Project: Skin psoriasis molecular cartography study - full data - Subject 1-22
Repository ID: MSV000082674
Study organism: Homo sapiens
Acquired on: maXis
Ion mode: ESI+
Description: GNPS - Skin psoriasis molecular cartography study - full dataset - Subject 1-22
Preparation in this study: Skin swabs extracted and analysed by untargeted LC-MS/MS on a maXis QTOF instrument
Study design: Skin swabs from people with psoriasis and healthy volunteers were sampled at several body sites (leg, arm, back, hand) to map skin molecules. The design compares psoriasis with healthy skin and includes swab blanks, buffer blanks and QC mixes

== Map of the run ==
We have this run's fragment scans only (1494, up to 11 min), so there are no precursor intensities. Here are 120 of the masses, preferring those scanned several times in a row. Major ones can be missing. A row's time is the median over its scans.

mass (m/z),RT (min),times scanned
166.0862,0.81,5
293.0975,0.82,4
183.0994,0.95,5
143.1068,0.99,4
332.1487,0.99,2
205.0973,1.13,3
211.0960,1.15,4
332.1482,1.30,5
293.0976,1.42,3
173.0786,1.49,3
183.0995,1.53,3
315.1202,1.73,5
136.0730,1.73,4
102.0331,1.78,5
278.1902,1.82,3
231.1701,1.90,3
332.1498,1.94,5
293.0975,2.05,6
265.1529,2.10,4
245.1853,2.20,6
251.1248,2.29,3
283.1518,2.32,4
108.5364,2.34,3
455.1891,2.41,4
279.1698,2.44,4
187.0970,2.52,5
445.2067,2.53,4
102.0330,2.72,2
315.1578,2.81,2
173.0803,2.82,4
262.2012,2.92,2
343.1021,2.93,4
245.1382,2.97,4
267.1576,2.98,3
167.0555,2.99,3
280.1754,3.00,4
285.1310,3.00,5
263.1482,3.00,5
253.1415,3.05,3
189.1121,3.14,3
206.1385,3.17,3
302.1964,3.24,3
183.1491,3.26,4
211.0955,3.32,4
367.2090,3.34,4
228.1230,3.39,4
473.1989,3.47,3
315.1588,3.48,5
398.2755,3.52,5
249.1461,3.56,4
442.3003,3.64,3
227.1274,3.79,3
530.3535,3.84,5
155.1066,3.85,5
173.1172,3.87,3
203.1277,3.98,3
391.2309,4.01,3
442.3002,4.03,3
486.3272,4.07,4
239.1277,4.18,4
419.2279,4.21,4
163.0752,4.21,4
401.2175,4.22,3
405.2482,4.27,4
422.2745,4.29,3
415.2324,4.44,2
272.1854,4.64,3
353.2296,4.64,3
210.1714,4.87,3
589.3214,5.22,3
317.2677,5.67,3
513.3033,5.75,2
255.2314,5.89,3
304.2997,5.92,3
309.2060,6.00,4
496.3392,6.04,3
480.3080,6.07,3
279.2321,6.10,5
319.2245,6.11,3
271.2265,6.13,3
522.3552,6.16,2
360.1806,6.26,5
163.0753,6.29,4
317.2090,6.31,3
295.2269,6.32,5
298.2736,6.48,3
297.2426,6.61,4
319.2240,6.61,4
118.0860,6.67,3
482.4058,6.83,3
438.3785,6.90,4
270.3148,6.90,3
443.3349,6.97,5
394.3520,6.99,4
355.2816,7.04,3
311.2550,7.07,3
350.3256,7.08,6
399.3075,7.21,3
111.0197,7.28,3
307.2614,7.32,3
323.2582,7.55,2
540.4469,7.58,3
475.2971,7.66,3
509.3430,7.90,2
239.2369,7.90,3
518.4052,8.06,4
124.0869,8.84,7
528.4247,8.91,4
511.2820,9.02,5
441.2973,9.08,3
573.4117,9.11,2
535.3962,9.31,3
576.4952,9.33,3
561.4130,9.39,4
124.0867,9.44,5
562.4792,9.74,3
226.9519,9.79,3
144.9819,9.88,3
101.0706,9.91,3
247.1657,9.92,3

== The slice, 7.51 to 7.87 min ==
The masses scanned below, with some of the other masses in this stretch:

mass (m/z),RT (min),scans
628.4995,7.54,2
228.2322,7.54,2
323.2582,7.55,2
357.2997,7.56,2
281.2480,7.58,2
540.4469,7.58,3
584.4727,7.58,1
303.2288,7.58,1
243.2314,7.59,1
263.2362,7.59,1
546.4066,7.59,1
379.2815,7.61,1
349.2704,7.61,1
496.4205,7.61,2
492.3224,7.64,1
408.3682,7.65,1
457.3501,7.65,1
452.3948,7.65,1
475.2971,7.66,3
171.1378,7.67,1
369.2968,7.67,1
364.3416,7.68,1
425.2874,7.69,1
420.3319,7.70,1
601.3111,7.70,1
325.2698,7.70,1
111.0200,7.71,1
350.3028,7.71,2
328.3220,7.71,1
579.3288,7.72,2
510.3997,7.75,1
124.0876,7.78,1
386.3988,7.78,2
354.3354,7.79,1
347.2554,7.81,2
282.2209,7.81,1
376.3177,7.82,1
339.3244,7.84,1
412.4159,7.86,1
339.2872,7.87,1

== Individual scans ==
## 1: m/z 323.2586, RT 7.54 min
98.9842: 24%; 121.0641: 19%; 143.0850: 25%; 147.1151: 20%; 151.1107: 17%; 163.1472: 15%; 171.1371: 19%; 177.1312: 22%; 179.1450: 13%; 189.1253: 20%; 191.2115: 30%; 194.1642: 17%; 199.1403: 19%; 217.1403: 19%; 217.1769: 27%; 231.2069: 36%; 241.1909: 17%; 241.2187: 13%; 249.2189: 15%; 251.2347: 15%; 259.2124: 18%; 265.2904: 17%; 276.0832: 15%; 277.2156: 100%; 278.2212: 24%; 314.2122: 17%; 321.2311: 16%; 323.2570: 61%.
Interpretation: Best ion formula, uncertain: C20H35O3+. Some main peaks are unassigned, so the spectrum may be mixed.

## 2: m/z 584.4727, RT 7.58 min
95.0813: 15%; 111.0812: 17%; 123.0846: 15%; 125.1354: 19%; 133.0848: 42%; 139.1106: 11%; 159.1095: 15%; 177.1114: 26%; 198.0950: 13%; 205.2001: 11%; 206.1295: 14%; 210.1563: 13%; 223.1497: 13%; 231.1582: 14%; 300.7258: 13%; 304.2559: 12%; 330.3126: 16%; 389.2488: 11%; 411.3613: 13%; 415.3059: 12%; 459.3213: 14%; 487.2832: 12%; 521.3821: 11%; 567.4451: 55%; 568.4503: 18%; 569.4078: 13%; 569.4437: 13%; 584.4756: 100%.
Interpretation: [M+NH4]+ of C30H62O9; a weak lead is CCCCCCCCCCCCCCOCCOCCOCCOCCOCCOCCOCCOCCO or something close to it.

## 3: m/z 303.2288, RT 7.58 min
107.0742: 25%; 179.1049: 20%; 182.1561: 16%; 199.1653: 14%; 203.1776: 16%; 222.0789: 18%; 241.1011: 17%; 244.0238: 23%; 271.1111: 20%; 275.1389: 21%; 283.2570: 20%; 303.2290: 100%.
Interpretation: The ion is C18H32NaO2+. Another ion of the same compound would help confirm this. Some main peaks are unassigned, so the spectrum may be mixed.

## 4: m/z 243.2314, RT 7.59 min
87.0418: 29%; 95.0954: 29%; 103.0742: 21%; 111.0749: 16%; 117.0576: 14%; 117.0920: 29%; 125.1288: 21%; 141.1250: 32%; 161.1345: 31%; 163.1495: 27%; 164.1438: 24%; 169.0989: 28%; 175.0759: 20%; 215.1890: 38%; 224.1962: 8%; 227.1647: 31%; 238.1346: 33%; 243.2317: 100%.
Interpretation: Ion C15H31O2+, likely [M+H]+ of C15H30O2; structure open. Some main peaks are unassigned, so the spectrum may be mixed.

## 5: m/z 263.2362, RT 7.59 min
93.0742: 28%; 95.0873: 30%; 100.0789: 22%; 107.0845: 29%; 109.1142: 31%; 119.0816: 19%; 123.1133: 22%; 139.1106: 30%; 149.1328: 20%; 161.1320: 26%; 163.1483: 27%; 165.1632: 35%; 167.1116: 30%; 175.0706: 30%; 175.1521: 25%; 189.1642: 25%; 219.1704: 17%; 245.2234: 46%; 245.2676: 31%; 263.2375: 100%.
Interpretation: The ion is C18H31O+.

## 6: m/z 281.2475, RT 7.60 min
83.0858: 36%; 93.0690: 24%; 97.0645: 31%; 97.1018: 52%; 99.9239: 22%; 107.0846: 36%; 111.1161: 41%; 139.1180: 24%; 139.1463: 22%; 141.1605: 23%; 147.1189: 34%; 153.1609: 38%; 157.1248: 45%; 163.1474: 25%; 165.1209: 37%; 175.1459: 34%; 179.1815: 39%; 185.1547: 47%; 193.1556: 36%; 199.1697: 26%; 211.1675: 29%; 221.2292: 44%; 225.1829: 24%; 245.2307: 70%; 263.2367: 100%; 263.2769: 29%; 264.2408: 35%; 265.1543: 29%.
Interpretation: The ion is C18H33O2+. Some main peaks are unassigned, so the spectrum may be mixed.

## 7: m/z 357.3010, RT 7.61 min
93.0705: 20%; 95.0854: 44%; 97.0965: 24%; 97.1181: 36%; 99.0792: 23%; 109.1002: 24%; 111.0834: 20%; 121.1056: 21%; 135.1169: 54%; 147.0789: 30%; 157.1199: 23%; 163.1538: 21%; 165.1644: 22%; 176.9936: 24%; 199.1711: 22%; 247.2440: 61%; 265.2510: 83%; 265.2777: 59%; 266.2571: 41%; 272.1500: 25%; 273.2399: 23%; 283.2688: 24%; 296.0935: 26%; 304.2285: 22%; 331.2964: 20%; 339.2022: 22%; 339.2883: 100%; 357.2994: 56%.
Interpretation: Ion C21H41O4+, likely [M+H]+ of C21H40O4; structure open. Some main peaks are unassigned, so the spectrum may be mixed.

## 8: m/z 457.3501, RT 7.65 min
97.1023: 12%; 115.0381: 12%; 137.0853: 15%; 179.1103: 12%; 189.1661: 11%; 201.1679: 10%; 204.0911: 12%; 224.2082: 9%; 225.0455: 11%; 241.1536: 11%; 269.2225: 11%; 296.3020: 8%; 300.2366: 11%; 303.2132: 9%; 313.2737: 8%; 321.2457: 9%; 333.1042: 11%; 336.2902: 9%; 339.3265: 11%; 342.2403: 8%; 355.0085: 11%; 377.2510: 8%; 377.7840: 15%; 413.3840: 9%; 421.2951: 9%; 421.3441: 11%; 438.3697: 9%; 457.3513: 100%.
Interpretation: Best ion formula, uncertain: C24H50NaO6+. Another ion of the same compound would help confirm this.

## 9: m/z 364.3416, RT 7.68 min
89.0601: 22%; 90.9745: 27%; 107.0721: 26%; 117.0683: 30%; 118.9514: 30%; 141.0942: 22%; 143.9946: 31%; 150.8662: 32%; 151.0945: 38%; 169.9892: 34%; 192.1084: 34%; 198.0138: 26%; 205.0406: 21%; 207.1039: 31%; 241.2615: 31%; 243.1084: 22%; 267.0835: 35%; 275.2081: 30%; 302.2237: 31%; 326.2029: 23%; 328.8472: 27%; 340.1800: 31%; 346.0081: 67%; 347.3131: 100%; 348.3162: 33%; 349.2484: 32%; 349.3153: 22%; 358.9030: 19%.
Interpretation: Best ion formula, uncertain: C20H46NO4+. A better scan would help confirm this. Some main peaks are unassigned, so the spectrum may be mixed.

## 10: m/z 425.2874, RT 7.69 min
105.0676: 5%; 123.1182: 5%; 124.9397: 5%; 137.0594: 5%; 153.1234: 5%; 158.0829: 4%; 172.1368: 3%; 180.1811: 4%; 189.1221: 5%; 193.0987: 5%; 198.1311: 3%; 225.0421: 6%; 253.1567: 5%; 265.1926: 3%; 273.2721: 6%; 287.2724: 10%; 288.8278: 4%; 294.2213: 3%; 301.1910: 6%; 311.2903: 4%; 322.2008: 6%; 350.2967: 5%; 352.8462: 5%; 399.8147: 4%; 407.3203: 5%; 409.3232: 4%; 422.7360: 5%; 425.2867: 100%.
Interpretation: The ion is C22H42NaO6+. Another ion of the same compound would help confirm this.

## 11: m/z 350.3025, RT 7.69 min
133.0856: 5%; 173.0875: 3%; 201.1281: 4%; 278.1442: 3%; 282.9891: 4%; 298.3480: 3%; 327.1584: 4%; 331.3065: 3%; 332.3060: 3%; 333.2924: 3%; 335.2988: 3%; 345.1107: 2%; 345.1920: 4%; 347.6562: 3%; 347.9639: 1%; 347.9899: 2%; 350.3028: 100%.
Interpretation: The ion is C20H41NNaO2+. Another ion of the same compound would help confirm this.

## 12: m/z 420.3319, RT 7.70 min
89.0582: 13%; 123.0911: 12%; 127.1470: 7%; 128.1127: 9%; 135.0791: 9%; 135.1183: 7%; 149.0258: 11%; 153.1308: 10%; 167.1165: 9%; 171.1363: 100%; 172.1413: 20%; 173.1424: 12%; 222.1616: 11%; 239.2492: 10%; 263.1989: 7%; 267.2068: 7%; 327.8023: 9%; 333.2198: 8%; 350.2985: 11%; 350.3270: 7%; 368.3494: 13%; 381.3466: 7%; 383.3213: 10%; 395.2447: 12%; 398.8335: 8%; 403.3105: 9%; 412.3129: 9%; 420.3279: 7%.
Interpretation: Best ion formula, uncertain: C22H46NO6+.

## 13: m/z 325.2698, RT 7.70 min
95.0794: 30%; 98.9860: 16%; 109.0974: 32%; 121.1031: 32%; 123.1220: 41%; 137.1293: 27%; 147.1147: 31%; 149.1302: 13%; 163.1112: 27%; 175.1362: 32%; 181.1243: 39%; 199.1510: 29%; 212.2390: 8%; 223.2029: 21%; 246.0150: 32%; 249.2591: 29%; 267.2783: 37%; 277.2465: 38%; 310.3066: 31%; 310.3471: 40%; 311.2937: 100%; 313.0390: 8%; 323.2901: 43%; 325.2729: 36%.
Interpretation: The ion is C18H38NaO3+. Another ion of the same compound would help confirm this. Some main peaks are unassigned, so the spectrum may be mixed.

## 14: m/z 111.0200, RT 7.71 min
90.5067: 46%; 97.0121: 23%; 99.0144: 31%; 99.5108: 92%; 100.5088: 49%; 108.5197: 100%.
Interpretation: Best ion formula, uncertain: C2H8O3P+. A better scan would help confirm this. Some main peaks are unassigned, so the spectrum may be mixed.

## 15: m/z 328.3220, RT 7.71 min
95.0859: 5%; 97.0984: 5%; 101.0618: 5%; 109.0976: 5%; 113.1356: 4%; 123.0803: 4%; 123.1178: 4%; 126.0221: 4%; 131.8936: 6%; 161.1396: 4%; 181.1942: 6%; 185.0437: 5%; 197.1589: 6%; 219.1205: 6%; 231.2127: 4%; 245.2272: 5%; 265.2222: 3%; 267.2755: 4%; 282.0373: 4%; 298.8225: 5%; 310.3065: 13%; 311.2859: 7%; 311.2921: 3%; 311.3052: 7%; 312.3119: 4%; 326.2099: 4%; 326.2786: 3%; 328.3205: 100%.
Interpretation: Best ion formula, uncertain: C20H42NO2+.

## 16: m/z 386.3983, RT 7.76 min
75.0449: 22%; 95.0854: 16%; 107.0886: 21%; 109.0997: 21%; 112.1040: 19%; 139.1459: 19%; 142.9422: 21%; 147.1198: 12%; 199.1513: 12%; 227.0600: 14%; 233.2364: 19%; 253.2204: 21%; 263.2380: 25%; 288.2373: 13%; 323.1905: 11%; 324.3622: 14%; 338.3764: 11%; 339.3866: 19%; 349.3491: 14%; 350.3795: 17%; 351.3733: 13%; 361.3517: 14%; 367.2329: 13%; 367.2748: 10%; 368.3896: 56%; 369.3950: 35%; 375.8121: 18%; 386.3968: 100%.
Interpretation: Best ion formula, uncertain: C24H52NO2+.

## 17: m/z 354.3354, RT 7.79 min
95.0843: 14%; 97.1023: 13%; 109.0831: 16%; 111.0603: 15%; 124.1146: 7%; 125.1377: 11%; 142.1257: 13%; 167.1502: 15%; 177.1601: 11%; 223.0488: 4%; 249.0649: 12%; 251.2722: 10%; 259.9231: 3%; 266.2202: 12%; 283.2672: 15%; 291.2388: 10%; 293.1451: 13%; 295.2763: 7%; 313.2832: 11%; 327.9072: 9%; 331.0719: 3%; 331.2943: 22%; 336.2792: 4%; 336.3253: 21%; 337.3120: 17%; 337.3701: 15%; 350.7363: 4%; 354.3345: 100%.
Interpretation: Best ion formula, uncertain: C22H44NO2+. Some main peaks are unassigned, so the spectrum may be mixed.

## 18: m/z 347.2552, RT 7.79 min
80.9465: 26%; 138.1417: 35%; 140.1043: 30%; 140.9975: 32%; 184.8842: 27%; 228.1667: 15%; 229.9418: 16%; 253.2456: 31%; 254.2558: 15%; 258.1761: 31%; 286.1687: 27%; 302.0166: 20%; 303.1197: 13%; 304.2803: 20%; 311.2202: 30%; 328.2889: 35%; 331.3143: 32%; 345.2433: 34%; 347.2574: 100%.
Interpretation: The ion is C20H36NaO3+. Another ion of the same compound would help confirm this. Some main peaks are unassigned, so the spectrum may be mixed.

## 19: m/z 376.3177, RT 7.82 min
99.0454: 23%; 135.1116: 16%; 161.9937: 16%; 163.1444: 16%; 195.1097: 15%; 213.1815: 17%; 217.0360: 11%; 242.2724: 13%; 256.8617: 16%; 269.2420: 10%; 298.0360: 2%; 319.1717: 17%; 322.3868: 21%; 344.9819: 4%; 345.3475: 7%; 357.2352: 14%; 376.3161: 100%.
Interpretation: Best ion formula, uncertain: C22H43NNaO2+. Another ion of the same compound would help confirm this.

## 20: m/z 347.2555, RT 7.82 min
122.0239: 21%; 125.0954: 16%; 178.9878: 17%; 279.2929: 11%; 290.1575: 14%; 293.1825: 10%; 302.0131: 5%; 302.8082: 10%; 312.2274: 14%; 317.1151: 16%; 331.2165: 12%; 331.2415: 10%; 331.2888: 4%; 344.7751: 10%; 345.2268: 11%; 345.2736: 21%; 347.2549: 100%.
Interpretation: Best ion formula, uncertain: C20H36NaO3+. Another ion of the same compound would help confirm this. Some main peaks are unassigned, so the spectrum may be mixed.

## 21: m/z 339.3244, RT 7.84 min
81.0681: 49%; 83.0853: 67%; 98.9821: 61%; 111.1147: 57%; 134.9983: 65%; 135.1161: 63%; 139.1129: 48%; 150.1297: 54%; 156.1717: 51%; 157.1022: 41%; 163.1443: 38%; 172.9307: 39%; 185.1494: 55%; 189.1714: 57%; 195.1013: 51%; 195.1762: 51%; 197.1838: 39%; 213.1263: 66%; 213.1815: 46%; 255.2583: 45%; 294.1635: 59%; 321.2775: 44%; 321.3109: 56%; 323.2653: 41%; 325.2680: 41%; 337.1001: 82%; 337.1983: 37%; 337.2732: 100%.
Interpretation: Best ion formula, uncertain: C22H43O2+. Some main peaks are unassigned, so the spectrum may be mixed.

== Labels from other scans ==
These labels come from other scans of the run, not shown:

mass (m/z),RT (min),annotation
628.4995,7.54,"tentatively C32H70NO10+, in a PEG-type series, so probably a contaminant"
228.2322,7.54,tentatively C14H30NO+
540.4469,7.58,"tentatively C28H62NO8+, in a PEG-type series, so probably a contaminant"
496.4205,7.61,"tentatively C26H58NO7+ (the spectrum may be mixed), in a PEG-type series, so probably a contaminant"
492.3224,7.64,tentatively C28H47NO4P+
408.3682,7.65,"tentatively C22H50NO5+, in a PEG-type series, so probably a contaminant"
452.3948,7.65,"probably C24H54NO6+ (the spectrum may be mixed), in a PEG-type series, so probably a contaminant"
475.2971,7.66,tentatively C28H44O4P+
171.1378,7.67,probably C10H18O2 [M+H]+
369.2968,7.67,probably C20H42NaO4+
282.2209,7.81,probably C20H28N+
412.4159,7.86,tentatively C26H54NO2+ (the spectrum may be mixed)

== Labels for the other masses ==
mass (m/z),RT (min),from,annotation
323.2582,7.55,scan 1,tentatively C20H35O3+ (the spectrum may be mixed)
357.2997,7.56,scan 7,probably C21H40O4 [M+H]+ (the spectrum may be mixed)
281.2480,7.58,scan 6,probably C18H33O2+ (the spectrum may be mixed)
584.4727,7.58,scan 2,"tentatively CCCCCCCCCCCCCCOCCOCCOCCOCCOCCOCCOCCOCCO or an isomer, C30H62O9 [M+NH4]+, usually a lab contaminant"
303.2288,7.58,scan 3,probably C18H32NaO2+ (the spectrum may be mixed)
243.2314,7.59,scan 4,probably C15H30O2 [M+H]+ (the spectrum may be mixed)
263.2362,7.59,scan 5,probably C18H31O+
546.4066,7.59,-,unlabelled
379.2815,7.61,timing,probably [M+Na]+ of the molecule that gives 357.2997 (C21H40O4)
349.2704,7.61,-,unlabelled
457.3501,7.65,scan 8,tentatively C24H50NaO6+
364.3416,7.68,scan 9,"tentatively C20H46NO4+ (the spectrum may be mixed), in a PEG-type series, so probably a contaminant"
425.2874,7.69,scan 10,probably C22H42NaO6+
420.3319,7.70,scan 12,tentatively C22H46NO6+
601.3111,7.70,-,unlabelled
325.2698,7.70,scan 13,probably C18H38NaO3+ (the spectrum may be mixed)
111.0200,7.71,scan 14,tentatively C2H8O3P+ (the spectrum may be mixed)
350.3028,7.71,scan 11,probably C20H41NNaO2+
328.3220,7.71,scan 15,tentatively C20H42NO2+
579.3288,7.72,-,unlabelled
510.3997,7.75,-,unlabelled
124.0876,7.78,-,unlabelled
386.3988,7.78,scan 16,tentatively C24H52NO2+
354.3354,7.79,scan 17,tentatively C22H44NO2+ (the spectrum may be mixed)
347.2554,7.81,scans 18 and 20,probably C20H36NaO3+ (the spectrum may be mixed)
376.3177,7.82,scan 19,tentatively C22H43NNaO2+
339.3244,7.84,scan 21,tentatively C22H43O2+ (the spectrum may be mixed)
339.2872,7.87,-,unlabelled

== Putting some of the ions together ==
- At 7.56 min, 2 masses probably come from one molecule, C21H40O4: 357.2997 [M+H]+ and 379.2815 [M+Na]+.